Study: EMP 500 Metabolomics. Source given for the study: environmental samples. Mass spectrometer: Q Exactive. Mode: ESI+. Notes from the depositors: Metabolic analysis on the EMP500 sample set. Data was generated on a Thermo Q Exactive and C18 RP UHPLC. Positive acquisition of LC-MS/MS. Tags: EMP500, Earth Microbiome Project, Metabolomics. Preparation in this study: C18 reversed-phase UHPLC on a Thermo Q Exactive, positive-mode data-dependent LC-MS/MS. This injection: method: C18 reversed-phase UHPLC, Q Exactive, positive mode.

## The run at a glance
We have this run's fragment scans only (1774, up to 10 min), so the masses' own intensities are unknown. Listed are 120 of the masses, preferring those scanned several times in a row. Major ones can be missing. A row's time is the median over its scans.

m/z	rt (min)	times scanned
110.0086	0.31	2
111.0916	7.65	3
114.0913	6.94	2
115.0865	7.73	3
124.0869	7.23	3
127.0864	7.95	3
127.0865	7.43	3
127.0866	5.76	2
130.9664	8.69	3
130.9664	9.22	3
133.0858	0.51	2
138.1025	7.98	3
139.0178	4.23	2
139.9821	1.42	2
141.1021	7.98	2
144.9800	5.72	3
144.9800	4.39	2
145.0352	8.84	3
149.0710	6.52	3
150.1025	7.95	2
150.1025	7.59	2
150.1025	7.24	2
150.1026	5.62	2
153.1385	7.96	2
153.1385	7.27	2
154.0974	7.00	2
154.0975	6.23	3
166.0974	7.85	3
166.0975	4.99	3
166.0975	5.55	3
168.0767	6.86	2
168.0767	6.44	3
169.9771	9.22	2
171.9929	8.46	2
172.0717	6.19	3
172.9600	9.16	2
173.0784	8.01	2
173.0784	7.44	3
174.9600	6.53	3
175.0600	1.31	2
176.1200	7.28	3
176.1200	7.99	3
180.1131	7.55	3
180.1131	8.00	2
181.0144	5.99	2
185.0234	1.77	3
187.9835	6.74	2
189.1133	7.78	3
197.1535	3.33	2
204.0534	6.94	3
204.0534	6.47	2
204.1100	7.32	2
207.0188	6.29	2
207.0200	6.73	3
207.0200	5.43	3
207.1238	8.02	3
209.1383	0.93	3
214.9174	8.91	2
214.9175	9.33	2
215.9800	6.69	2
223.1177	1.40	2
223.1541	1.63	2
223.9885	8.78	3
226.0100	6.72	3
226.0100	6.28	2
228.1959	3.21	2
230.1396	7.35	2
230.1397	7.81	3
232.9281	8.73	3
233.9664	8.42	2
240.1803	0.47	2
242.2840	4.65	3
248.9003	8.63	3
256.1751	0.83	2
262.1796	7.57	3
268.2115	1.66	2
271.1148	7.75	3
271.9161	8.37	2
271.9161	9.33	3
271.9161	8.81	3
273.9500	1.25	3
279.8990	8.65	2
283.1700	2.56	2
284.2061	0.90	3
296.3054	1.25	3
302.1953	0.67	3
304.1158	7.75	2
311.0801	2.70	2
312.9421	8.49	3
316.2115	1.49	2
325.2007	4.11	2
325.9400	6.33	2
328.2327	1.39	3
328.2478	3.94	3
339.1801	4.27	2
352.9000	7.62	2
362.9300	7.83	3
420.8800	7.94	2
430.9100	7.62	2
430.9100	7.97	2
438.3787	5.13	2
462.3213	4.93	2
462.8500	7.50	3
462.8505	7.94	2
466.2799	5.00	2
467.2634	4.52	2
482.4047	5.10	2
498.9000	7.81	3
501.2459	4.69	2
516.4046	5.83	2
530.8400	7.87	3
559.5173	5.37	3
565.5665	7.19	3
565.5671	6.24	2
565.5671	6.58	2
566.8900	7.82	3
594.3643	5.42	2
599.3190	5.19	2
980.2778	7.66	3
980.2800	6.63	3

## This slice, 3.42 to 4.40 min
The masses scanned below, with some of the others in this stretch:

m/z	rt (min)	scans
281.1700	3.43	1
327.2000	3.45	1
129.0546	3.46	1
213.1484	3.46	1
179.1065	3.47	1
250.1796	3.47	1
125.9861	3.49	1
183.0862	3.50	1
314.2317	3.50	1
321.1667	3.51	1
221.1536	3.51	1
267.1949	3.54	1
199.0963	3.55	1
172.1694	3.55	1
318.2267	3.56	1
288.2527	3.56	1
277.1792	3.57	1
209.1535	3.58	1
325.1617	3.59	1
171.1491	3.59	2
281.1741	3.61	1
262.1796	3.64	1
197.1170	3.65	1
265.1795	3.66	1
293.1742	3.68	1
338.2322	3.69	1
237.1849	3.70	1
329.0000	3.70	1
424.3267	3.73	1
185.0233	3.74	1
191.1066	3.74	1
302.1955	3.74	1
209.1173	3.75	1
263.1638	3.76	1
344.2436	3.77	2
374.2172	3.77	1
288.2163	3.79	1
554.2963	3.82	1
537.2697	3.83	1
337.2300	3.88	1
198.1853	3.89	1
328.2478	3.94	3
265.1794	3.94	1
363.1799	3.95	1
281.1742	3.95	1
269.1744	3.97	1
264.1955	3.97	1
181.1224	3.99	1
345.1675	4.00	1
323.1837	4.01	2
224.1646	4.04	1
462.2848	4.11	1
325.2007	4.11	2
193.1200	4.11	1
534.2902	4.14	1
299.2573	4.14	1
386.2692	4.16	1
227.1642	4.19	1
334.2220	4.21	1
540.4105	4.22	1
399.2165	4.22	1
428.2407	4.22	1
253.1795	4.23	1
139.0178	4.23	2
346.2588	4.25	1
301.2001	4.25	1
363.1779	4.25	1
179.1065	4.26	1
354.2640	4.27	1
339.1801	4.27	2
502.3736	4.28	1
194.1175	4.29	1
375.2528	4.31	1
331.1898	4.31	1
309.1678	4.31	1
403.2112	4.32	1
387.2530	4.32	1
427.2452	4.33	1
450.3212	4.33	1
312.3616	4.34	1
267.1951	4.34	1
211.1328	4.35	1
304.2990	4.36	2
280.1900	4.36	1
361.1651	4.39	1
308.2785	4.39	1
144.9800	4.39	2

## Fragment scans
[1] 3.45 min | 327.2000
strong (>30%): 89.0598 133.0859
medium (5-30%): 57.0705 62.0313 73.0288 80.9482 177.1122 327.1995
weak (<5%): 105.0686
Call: [M+H]+ of C14H30O8, probably heptaethylene glycol, OCCOCCOCCOCCOCCOCCOCCO. (p = 0.71). Likely class: Organooxygen compounds.
Chance of each structure for C14H30O8 [M+H]+: heptaethylene glycol, OCCOCCOCCOCCOCCOCCOCCO 71%; other 29%
Fragment ions: 57.0705 = C4H9+; 73.0288 = C3H5O2+; 89.0598 = C4H9O2+; 133.0859 = C6H13O3+ (loss of C8H18O5); 177.1122 = C8H17O4+ (loss of C6H14O4); 327.1995 = C14H31O8+ precursor

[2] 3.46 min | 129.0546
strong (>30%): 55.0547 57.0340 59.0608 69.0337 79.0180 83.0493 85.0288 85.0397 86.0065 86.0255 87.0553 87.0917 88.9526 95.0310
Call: Precursor loses CH2O2 to 83.0493, C2H4O2 to 69.0337, C2H2O3 to 55.0547. Fragments with one fitting formula: 87.0553 C3H7N2O+, 85.0397 C3H5N2O+, 85.0288 C4H5O2+, 83.0493 C5H7O+, 69.0337 C4H5O+, 59.0608 C2H7N2+, 57.0340 C3H5O+, 55.0547 C4H7+.

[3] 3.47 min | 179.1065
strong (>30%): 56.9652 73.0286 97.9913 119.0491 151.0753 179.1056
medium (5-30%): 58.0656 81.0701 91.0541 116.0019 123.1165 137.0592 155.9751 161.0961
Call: C11H15O2+; most likely C11H14O2 as [M+H]+. No structure assigned. (p = 0.74).
Fragment ions: 73.0286 = C3H5O2+ (loss of C8H10); 81.0701 = C6H9+ (loss of C5H6O2); 91.0541 = C7H7+ (loss of C4H8O2); 119.0491 = C8H7O+ (loss of C3H8O); 123.1165 = C9H15+ (loss of C2O2); 137.0592 = C8H9O2+ (loss of C3H6); 151.0753 = C9H11O2+ (loss of C2H4); 161.0961 = C11H13O+ (loss of H2O); 179.1056 = C11H15O2+ precursor

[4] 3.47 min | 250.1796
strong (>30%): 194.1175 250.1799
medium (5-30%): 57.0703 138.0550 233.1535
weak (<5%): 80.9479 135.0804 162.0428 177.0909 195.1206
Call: Tentatively 3,5-ditert-butyl-4-hydroxybenzamide, CC(C)(C)c1cc(C(N)=O)cc(C(C)(C)C)c1O (C15H23NO2, [M+H]+). (p = 0.61). Likely class: Benzene and substituted derivatives.
Chance of each structure for C15H23NO2 [M+H]+: 3,5-ditert-butyl-4-hydroxybenzamide, CC(C)(C)c1cc(C(N)=O)cc(C(C)(C)C)c1O 61%; 2,3-ditert-butyl-4-hydroxybenzamide, CC(C)(C)c1c(O)ccc(C(N)=O)c1C(C)(C)C 4%; other 35%
Fragment ions: 57.0703 = C4H9+ (loss of C11H15NO2); 138.0550 = C7H8NO2+ (loss of C8H16); 177.0909 = C11H13O2+ (loss of C4H11N); 194.1175 = C11H16NO2+ (loss of C4H8); 233.1535 = C15H21O2+ (loss of NH3); 250.1799 = C15H24NO2+ precursor

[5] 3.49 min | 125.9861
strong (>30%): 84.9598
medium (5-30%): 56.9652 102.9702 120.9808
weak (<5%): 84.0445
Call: Probably not a sample metabolite as such: calcium adduct ion, CaC3H4NO2+. (p = 0.65)

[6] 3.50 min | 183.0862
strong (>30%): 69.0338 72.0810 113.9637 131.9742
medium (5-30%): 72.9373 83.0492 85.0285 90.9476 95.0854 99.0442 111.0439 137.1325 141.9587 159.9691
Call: Composition C6H15O6+; not identified further. This scan alone may not settle the call. Some main peaks are unassigned, so the spectrum may be mixed.

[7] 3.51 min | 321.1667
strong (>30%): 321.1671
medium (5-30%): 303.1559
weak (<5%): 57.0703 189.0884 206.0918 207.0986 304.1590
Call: C16H26NaO5+; most likely C16H26O5 as [M+Na]+. No structure assigned. (p = 0.91).
Fragment ions: 207.0986 = C10H16NaO3+ (loss of C6H10O2); 303.1559 = C16H24NaO4+ (loss of H2O); 321.1671 = C16H26NaO5+ precursor

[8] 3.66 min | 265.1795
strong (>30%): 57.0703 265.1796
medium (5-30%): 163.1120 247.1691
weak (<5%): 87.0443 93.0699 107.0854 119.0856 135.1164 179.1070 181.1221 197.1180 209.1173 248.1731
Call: Composition C16H25O3+; not identified further. (p = 1.00).
Fragment ions: 57.0703 = C4H9+; 87.0443 = C4H7O2+ (loss of C12H18O); 107.0854 = C8H11+ (loss of C8H14O3); 119.0856 = C9H11+ (loss of C7H14O3); 135.1164 = C10H15+ (loss of C6H10O3); 163.1120 = C11H15O+ (loss of C5H10O2); 179.1070 = C11H15O2+ (loss of C5H10O); 181.1221 = C11H17O2+ (loss of C5H8O); 247.1691 = C16H23O2+ (loss of H2O); 265.1796 = C16H25O3+ precursor

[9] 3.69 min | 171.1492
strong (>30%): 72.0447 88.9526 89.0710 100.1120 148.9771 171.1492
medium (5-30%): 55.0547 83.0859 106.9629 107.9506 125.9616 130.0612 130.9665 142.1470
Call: C9H19N2O+; most likely C9H18N2O as [M+H]+. No structure assigned. (p = 0.90).
Chance of each structure for C9H18N2O [M+H]+: 3-Cyclohexyl-1,1-dimethylurea, CN(C)C(=O)NC1CCCCC1 33%; 1-Cyclohexyl-3-ethylurea, CCNC(=O)NC1CCCCC1 4%; other 63%
Fragment ions: 55.0547 = C4H7+ (loss of C5H12N2O); 72.0447 = C3H6NO+ (loss of C6H13N); 83.0859 = C6H11+ (loss of C3H8N2O); 89.0710 = C3H9N2O+ (loss of C6H10); 100.1120 = C6H14N+ (loss of C3H5NO); 171.1492 = C9H19N2O+ precursor

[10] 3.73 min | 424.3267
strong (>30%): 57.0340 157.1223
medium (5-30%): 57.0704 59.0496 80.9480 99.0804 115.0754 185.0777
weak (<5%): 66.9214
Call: C21H46NO7+; most likely C21H42O7 as [M+NH4]+. No structure assigned. (p = 0.95). Likely class: Organooxygen compounds.
Chance of each structure for C21H42O7 [M+NH4]+: C=CCOCC(C)OCC(C)OCC(C)OCC(C)OCC(C)OCC(C)O 48%; C=CCOC(C)COC(C)COC(C)COC(C)COC(C)COC(C)CO (in silico) 4%; other 48%
Fragment ions: 57.0340 = C3H5O+; 57.0704 = C4H9+; 59.0496 = C3H7O+; 99.0804 = C6H11O+; 115.0754 = C6H11O2+; 157.1223 = C9H17O2+

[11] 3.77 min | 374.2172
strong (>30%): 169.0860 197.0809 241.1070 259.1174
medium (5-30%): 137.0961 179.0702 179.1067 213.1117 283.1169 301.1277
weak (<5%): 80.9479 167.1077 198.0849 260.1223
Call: C18H32NO7+; most likely C18H28O7 as [M+NH4]+. No structure assigned. (p = 0.99).
Fragment ions: 137.0961 = C9H13O+; 169.0860 = C9H13O3+; 179.0702 = C10H11O3+; 179.1067 = C11H15O2+ (loss of C7H17NO5); 197.0809 = C10H13O4+ (loss of C8H19NO3); 213.1117 = C11H17O4+ (loss of C7H15NO3); 241.1070 = C12H17O5+ (loss of C6H15NO2); 259.1174 = C12H19O6+ (loss of C6H13NO); 301.1277 = C14H21O7+ (loss of C4H11N)

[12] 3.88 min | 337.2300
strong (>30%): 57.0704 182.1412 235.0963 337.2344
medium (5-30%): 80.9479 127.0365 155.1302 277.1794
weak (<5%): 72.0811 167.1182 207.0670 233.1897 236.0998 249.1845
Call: Fragments with one fitting formula: 72.0811 C4H10N+, 57.0704 C4H9+.

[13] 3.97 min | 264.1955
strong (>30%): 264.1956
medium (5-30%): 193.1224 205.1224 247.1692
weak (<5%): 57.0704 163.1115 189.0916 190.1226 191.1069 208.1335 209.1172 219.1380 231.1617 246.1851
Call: Composition C16H26NO2+; not identified further. (p = 0.98).
Fragment ions: 57.0704 = C4H9+; 163.1115 = C11H15O+ (loss of C5H11NO); 190.1226 = C12H16NO+ (loss of C4H10O); 191.1069 = C12H15O2+ (loss of C4H11N); 193.1224 = C12H17O2+ (loss of C4H9N); 205.1224 = C13H17O2+ (loss of C3H9N); 208.1335 = C12H18NO2+ (loss of C4H8); 219.1380 = C14H19O2+ (loss of C2H7N); 246.1851 = C16H24NO+ (loss of H2O); 247.1692 = C16H23O2+ (loss of NH3); 264.1956 = C16H26NO2+ precursor

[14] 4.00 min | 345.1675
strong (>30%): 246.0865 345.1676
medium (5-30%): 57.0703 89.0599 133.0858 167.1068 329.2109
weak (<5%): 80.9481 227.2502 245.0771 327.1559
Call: C18H26NaO5+; most likely C18H26O5 as [M+Na]+. No structure assigned. (p = 1.00).
Fragment ions: 57.0703 = C4H9+; 167.1068 = C10H15O2+ (loss of C8H11NaO3); 246.0865 = C12H15NaO4+•; 327.1559 = C18H24NaO4+ (loss of H2O); 345.1676 = C18H26NaO5+ precursor

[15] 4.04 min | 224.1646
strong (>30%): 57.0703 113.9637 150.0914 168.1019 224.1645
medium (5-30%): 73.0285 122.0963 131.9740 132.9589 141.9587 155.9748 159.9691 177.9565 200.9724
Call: C13H22NO2+; most likely C13H21NO2 as [M+H]+. No structure assigned. (p = 0.72).
Fragment ions: 57.0703 = C4H9+ (loss of C9H13NO2); 73.0285 = C3H5O2+ (loss of C10H17N); 122.0963 = C8H12N+ (loss of C5H10O2); 150.0914 = C9H12NO+ (loss of C4H10O); 168.1019 = C9H14NO2+ (loss of C4H8); 224.1645 = C13H22NO2+ precursor

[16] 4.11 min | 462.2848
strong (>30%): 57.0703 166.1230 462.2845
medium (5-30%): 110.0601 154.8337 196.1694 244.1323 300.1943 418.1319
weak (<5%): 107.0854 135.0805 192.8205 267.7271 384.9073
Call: Composition C26H40NO6+; not identified further. (p = 0.97).
Fragment ions: 57.0703 = C4H9+; 107.0854 = C8H11+; 110.0601 = C6H8NO+; 135.0805 = C9H11O+; 166.1230 = C10H16NO+; 196.1694 = C12H22NO+; 244.1323 = C15H18NO2+; 300.1943 = C19H26NO2+ (loss of C7H14O4); 462.2845 = C26H40NO6+ precursor

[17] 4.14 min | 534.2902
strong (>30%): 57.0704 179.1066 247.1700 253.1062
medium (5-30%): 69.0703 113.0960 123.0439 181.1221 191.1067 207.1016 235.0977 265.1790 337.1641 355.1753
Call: C25H44NO11+; most likely C25H40O11 as [M+NH4]+. No structure assigned. (p = 0.96). Likely class: Carboxylic acids and derivatives.
Fragment ions: 57.0704 = C4H9+; 69.0703 = C5H9+; 113.0960 = C7H13O+; 123.0439 = C7H7O2+; 179.1066 = C11H15O2+; 181.1221 = C11H17O2+; 191.1067 = C12H15O2+; 207.1016 = C12H15O3+; 235.0977 = C13H15O4+; 247.1700 = C16H23O2+; 253.1062 = C13H17O5+; 265.1790 = C16H25O3+; 355.1753 = C18H27O7+ (loss of C7H17NO4)

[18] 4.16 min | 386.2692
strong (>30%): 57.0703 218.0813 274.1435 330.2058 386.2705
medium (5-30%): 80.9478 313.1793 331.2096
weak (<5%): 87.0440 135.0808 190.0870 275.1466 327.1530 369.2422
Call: C24H36NO3+; most likely C24H35NO3 as [M+H]+. No structure assigned. (p = 0.96).
Fragment ions: 57.0703 = C4H9+; 218.0813 = C12H12NO3+ (loss of C12H24); 274.1435 = C16H20NO3+ (loss of C8H16); 313.1793 = C20H25O3+ (loss of C4H11N); 330.2058 = C20H28NO3+ (loss of C4H8); 386.2705 = C24H36NO3+ precursor

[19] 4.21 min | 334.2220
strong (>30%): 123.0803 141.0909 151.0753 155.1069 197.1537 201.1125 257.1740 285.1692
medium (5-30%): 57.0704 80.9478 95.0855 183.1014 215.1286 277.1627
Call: C16H32NO6+; most likely C16H28O6 as [M+NH4]+. No structure assigned. (p = 1.00).
Fragment ions: 57.0704 = C4H9+; 95.0855 = C7H11+; 123.0803 = C8H11O+; 141.0909 = C8H13O2+ (loss of C8H19NO4); 151.0753 = C9H11O2+; 155.1069 = C9H15O2+ (loss of C7H17NO4); 183.1014 = C10H15O3+; 197.1537 = C12H21O2+ (loss of C4H11NO4); 201.1125 = C10H17O4+ (loss of C6H15NO2); 215.1286 = C11H19O4+ (loss of C5H13NO2); 257.1740 = C14H25O4+ (loss of C2H7NO2); 285.1692 = C15H25O5+

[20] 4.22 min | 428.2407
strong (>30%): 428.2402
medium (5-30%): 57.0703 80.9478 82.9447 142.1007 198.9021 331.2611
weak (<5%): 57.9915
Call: Ion formula probably C23H35NNaO5+. Another ion of the same compound would help confirm this.

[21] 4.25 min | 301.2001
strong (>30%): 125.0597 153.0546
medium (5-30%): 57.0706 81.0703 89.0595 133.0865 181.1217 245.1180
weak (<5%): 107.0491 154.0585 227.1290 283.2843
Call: Ion formula probably C16H29O5+. Another ion of the same compound would help confirm this. (p = 0.70).
Fragment ions: 57.0706 = C4H9+; 81.0703 = C6H9+; 89.0595 = C4H9O2+; 125.0597 = C7H9O2+ (loss of C9H20O3); 133.0865 = C6H13O3+ (loss of C10H16O2); 153.0546 = C8H9O3+; 181.1217 = C11H17O2+ (loss of C5H12O3)

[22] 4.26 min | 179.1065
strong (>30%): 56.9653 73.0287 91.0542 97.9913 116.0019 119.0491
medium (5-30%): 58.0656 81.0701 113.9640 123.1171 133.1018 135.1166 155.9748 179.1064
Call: C11H15O2+; most likely C11H14O2 as [M+H]+. No structure assigned. (p = 0.74).
Fragment ions: 73.0287 = C3H5O2+ (loss of C8H10); 81.0701 = C6H9+ (loss of C5H6O2); 91.0542 = C7H7+ (loss of C4H8O2); 119.0491 = C8H7O+ (loss of C3H8O); 123.1171 = C9H15+ (loss of C2O2); 133.1018 = C10H13+ (loss of CH2O2); 135.1166 = C10H15+ (loss of CO2); 179.1064 = C11H15O2+ precursor

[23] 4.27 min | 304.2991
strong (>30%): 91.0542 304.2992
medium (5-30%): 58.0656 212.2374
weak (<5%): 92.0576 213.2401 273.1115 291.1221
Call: [M]+ of C21H38N; a weak lead is Benzododecinium, CCCCCCCCCCCC[N+](C)(C)Cc1ccccc1 or something close to it. (p = 0.70). Likely class: Benzene and substituted derivatives.
Fragment ions: 58.0656 = C3H8N+; 91.0542 = C7H7+; 212.2374 = C14H30N+ (loss of C7H8); 304.2992 = C21H38N+ precursor

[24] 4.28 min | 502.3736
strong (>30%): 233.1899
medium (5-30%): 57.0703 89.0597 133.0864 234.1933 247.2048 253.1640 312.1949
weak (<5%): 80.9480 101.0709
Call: Ion formula probably C27H52NO7+. (p = 0.55).
Chance of each structure for C27H48O7 [M+NH4]+: CCCCCCCCCc1ccccc1OCCOCCOCCOCCOCCOCCO 17%; CCCCCCCCCc1ccc(OCCOCCOCCOCCOCCOCCO)cc1 9%; other 74%
Fragment ions: 57.0703 = C4H9+; 233.1899 = C16H25O+; 247.2048 = C17H27O+; 253.1640 = C11H25O6+

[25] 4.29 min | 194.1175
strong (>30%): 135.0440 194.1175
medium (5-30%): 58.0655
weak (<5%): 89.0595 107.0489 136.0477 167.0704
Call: C11H16NO2+; most likely C11H16NO2 as [M]+. No structure assigned. (p = 0.88).
Chance of each structure for C11H16NO2 [M]+: (4-carboxyphenyl)methyl-trimethylazanium, C[N+](C)(C)Cc1ccc(C(=O)O)cc1 57%; (3-carboxyphenyl)methyl-trimethylazanium, C[N+](C)(C)Cc1cccc(C(=O)O)c1 6%; other 37%
Fragment ions: 58.0655 = C3H8N+ (loss of C8H8O2); 107.0489 = C7H7O+ (loss of C4H9NO); 135.0440 = C8H7O2+ (loss of C3H9N); 194.1175 = C11H16NO2+ precursor

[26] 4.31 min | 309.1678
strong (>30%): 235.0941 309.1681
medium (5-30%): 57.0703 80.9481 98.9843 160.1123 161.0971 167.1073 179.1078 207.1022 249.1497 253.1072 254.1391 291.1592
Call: Ion formula probably C17H25O5+. May be an in-source fragment.

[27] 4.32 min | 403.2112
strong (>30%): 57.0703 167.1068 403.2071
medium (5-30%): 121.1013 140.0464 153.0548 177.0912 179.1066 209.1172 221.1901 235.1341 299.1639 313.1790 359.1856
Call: C23H31O6+; most likely C23H30O6 as [M+H]+. No structure assigned. (p = 0.86).
Fragment ions: 57.0703 = C4H9+; 121.1013 = C9H13+; 140.0464 = C7H8O3+•; 153.0548 = C8H9O3+; 167.1068 = C10H15O2+; 177.0912 = C11H13O2+; 179.1066 = C11H15O2+; 209.1172 = C12H17O3+ (loss of C11H14O3); 221.1901 = C15H25O+ (loss of C8H6O5); 235.1341 = C14H19O3+ (loss of C9H12O3); 299.1639 = C19H23O3+ (loss of C4H8O3); 313.1790 = C20H25O3+ (loss of C3H6O3); 359.1856 = C21H27O5+ (loss of C2H4O); 403.2071 = C23H31O6+ precursor

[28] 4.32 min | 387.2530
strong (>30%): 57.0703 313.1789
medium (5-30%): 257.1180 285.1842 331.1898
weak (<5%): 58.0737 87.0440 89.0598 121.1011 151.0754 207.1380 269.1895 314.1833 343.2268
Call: C24H35O4+; most likely C24H34O4 as [M+H]+. No structure assigned. (p = 0.77).
Fragment ions: 57.0703 = C4H9+; 121.1011 = C9H13+; 151.0754 = C9H11O2+; 207.1380 = C13H19O2+ (loss of C11H16O2); 257.1180 = C16H17O3+ (loss of C8H18O); 269.1895 = C19H25O+ (loss of C5H10O3); 285.1842 = C19H25O2+ (loss of C5H10O2); 313.1789 = C20H25O3+ (loss of C4H10O); 331.1898 = C20H27O4+ (loss of C4H8)

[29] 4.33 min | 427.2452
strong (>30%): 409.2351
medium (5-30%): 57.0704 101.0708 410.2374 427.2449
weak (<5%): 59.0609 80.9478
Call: Ion formula probably C24H36NaO5+. (p = 0.57).
Fragment ions: 57.0704 = C4H9+; 409.2351 = C24H34NaO4+ (loss of H2O); 427.2449 = C24H36NaO5+ precursor

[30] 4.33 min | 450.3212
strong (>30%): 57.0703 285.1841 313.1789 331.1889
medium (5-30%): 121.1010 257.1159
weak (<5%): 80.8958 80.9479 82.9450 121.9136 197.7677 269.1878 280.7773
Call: C26H44NO5+; most likely C26H40O5 as [M+NH4]+. No structure assigned. Some main peaks are unassigned, so the spectrum may be mixed.

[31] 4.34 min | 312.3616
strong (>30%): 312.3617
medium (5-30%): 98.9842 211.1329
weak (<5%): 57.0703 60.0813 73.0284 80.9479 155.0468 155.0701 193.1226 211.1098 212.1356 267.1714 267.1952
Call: Fragments with one fitting formula: 73.0284 C3H5O2+, 60.0813 C3H10N+, 57.0703 C4H9+.

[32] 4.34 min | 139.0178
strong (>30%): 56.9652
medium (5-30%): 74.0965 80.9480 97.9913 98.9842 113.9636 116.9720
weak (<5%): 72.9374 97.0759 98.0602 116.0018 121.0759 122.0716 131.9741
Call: Likely inorganic or metal-containing ion. (p = 0.80)

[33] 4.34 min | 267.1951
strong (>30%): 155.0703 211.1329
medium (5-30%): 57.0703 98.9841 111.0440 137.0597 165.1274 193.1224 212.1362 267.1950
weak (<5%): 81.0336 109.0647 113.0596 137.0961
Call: C16H27O3+; most likely C16H26O3 as [M+H]+. No structure assigned. (p = 0.87).
Fragment ions: 57.0703 = C4H9+; 111.0440 = C6H7O2+ (loss of C10H20O); 137.0597 = C8H9O2+ (loss of C8H18O); 137.0961 = C9H13O+ (loss of C7H14O2); 155.0703 = C8H11O3+ (loss of C8H16); 165.1274 = C11H17O+ (loss of C5H10O2); 193.1224 = C12H17O2+ (loss of C4H10O); 211.1329 = C12H19O3+ (loss of C4H8); 267.1950 = C16H27O3+ precursor

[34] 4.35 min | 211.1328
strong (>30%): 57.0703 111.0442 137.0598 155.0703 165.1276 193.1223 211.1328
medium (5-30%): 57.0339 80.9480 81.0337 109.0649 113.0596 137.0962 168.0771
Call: Composition C12H19O3+; not identified further. (p = 1.00).
Fragment ions: 57.0339 = C3H5O+ (loss of C9H14O2); 57.0703 = C4H9+ (loss of C8H10O3); 81.0337 = C5H5O+ (loss of C7H14O2); 109.0649 = C7H9O+ (loss of C5H10O2); 111.0442 = C6H7O2+ (loss of C6H12O); 113.0596 = C6H9O2+ (loss of C6H10O); 137.0598 = C8H9O2+ (loss of C4H10O); 137.0962 = C9H13O+ (loss of C3H6O2); 155.0703 = C8H11O3+ (loss of C4H8); 165.1276 = C11H17O+ (loss of CH2O2); 193.1223 = C12H17O2+ (loss of H2O); 211.1328 = C12H19O3+ precursor

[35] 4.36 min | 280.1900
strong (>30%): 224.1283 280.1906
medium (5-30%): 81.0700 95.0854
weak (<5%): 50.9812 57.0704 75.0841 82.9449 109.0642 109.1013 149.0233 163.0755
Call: Composition C16H26NO3+; not identified further. (p = 0.99).
Fragment ions: 57.0704 = C4H9+; 81.0700 = C6H9+ (loss of C10H17NO3); 95.0854 = C7H11+ (loss of C9H15NO3); 109.0642 = C7H9O+ (loss of C9H17NO2); 109.1013 = C8H13+ (loss of C8H13NO3); 149.0233 = C8H5O3+; 163.0755 = C10H11O2+ (loss of C6H15NO); 224.1283 = C12H18NO3+ (loss of C4H8); 280.1906 = C16H26NO3+ precursor

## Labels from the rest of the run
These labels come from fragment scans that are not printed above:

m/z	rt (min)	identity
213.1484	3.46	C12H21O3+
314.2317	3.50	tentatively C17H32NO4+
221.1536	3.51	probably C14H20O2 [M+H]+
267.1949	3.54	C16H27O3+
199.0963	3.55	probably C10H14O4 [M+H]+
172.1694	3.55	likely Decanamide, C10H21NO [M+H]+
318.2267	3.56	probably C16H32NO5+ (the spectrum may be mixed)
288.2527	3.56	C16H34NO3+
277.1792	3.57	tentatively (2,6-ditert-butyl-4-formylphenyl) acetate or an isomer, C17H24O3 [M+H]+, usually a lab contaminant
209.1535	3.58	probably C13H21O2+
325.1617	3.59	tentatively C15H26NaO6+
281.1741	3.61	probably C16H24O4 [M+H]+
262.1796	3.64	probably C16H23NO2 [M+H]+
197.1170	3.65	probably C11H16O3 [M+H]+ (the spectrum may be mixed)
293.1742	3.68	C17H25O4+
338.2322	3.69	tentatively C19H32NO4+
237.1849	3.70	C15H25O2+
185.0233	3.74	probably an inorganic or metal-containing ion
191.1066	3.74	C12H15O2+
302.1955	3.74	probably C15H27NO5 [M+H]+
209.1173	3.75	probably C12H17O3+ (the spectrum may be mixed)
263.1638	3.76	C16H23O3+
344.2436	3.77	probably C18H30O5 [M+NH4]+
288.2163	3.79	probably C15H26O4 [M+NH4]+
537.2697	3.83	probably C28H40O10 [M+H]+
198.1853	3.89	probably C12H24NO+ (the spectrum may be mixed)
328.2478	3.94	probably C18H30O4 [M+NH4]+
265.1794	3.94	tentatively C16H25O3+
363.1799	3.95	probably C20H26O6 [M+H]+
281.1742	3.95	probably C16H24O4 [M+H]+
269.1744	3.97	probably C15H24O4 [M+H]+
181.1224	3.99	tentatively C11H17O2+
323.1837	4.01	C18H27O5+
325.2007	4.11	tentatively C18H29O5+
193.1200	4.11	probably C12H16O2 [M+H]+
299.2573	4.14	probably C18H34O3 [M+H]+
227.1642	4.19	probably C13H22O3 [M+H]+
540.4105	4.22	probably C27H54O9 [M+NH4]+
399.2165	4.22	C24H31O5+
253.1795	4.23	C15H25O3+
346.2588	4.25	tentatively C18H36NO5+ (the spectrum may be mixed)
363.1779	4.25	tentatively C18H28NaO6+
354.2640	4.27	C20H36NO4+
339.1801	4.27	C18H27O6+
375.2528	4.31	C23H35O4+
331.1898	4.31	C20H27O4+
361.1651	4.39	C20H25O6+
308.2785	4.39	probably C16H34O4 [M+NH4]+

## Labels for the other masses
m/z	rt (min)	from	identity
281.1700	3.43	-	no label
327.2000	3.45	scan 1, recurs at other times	likely heptaethylene glycol, C14H30O8 [M+H]+, usually a lab contaminant (perhaps background, or a peak's tail)
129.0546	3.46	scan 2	no label
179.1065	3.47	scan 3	probably C11H14O2 [M+H]+
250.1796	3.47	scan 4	tentatively 3,5-ditert-butyl-4-hydroxybenzamide, C15H23NO2 [M+H]+, usually a lab contaminant
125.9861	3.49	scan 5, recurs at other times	probably a calcium adduct ion (perhaps background, or a peak's tail)
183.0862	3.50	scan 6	probably C6H15O6+ (the spectrum may be mixed)
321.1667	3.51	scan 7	probably C16H26O5 [M+Na]+
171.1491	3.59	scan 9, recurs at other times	probably C9H18N2O [M+H]+ (perhaps background, or a peak's tail)
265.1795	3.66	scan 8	C16H25O3+
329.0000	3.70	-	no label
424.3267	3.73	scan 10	probably C21H42O7 [M+NH4]+
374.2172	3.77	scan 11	probably C18H28O7 [M+NH4]+
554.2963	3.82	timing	probably [M+NH4]+ of the molecule that gives 537.2697 (C28H40O10)
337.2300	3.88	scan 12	no label
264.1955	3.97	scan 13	C16H26NO2+
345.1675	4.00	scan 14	probably C18H26O5 [M+Na]+
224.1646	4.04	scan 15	probably C13H21NO2 [M+H]+
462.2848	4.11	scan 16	C26H40NO6+
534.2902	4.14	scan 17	probably C25H40O11 [M+NH4]+
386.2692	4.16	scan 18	probably C24H35NO3 [M+H]+
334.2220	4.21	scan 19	probably C16H28O6 [M+NH4]+
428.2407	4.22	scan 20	tentatively C23H35NNaO5+
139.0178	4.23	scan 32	probably an inorganic or metal-containing ion
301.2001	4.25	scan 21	tentatively C16H29O5+
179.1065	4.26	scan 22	probably C11H14O2 [M+H]+
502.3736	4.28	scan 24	tentatively C27H52NO7+
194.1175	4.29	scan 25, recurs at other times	probably C11H16NO2 [M]+ (perhaps background, or a peak's tail)
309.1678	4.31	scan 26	tentatively C17H25O5+
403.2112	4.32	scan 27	probably C23H30O6 [M+H]+
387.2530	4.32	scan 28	probably C24H34O4 [M+H]+
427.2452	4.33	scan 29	tentatively C24H36NaO5+
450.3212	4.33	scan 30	probably C26H40O5 [M+NH4]+ (the spectrum may be mixed)
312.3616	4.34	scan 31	no label
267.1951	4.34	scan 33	probably C16H26O3 [M+H]+
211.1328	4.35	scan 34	C12H19O3+
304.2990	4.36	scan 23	tentatively Benzododecinium or an isomer, C21H38N [M]+, usually a lab contaminant
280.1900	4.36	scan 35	C16H26NO3+
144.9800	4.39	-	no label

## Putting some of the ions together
- At 3.83 min, 2 masses probably come from one molecule, C28H40O10: 537.2697 [M+H]+ and 554.2963 [M+NH4]+.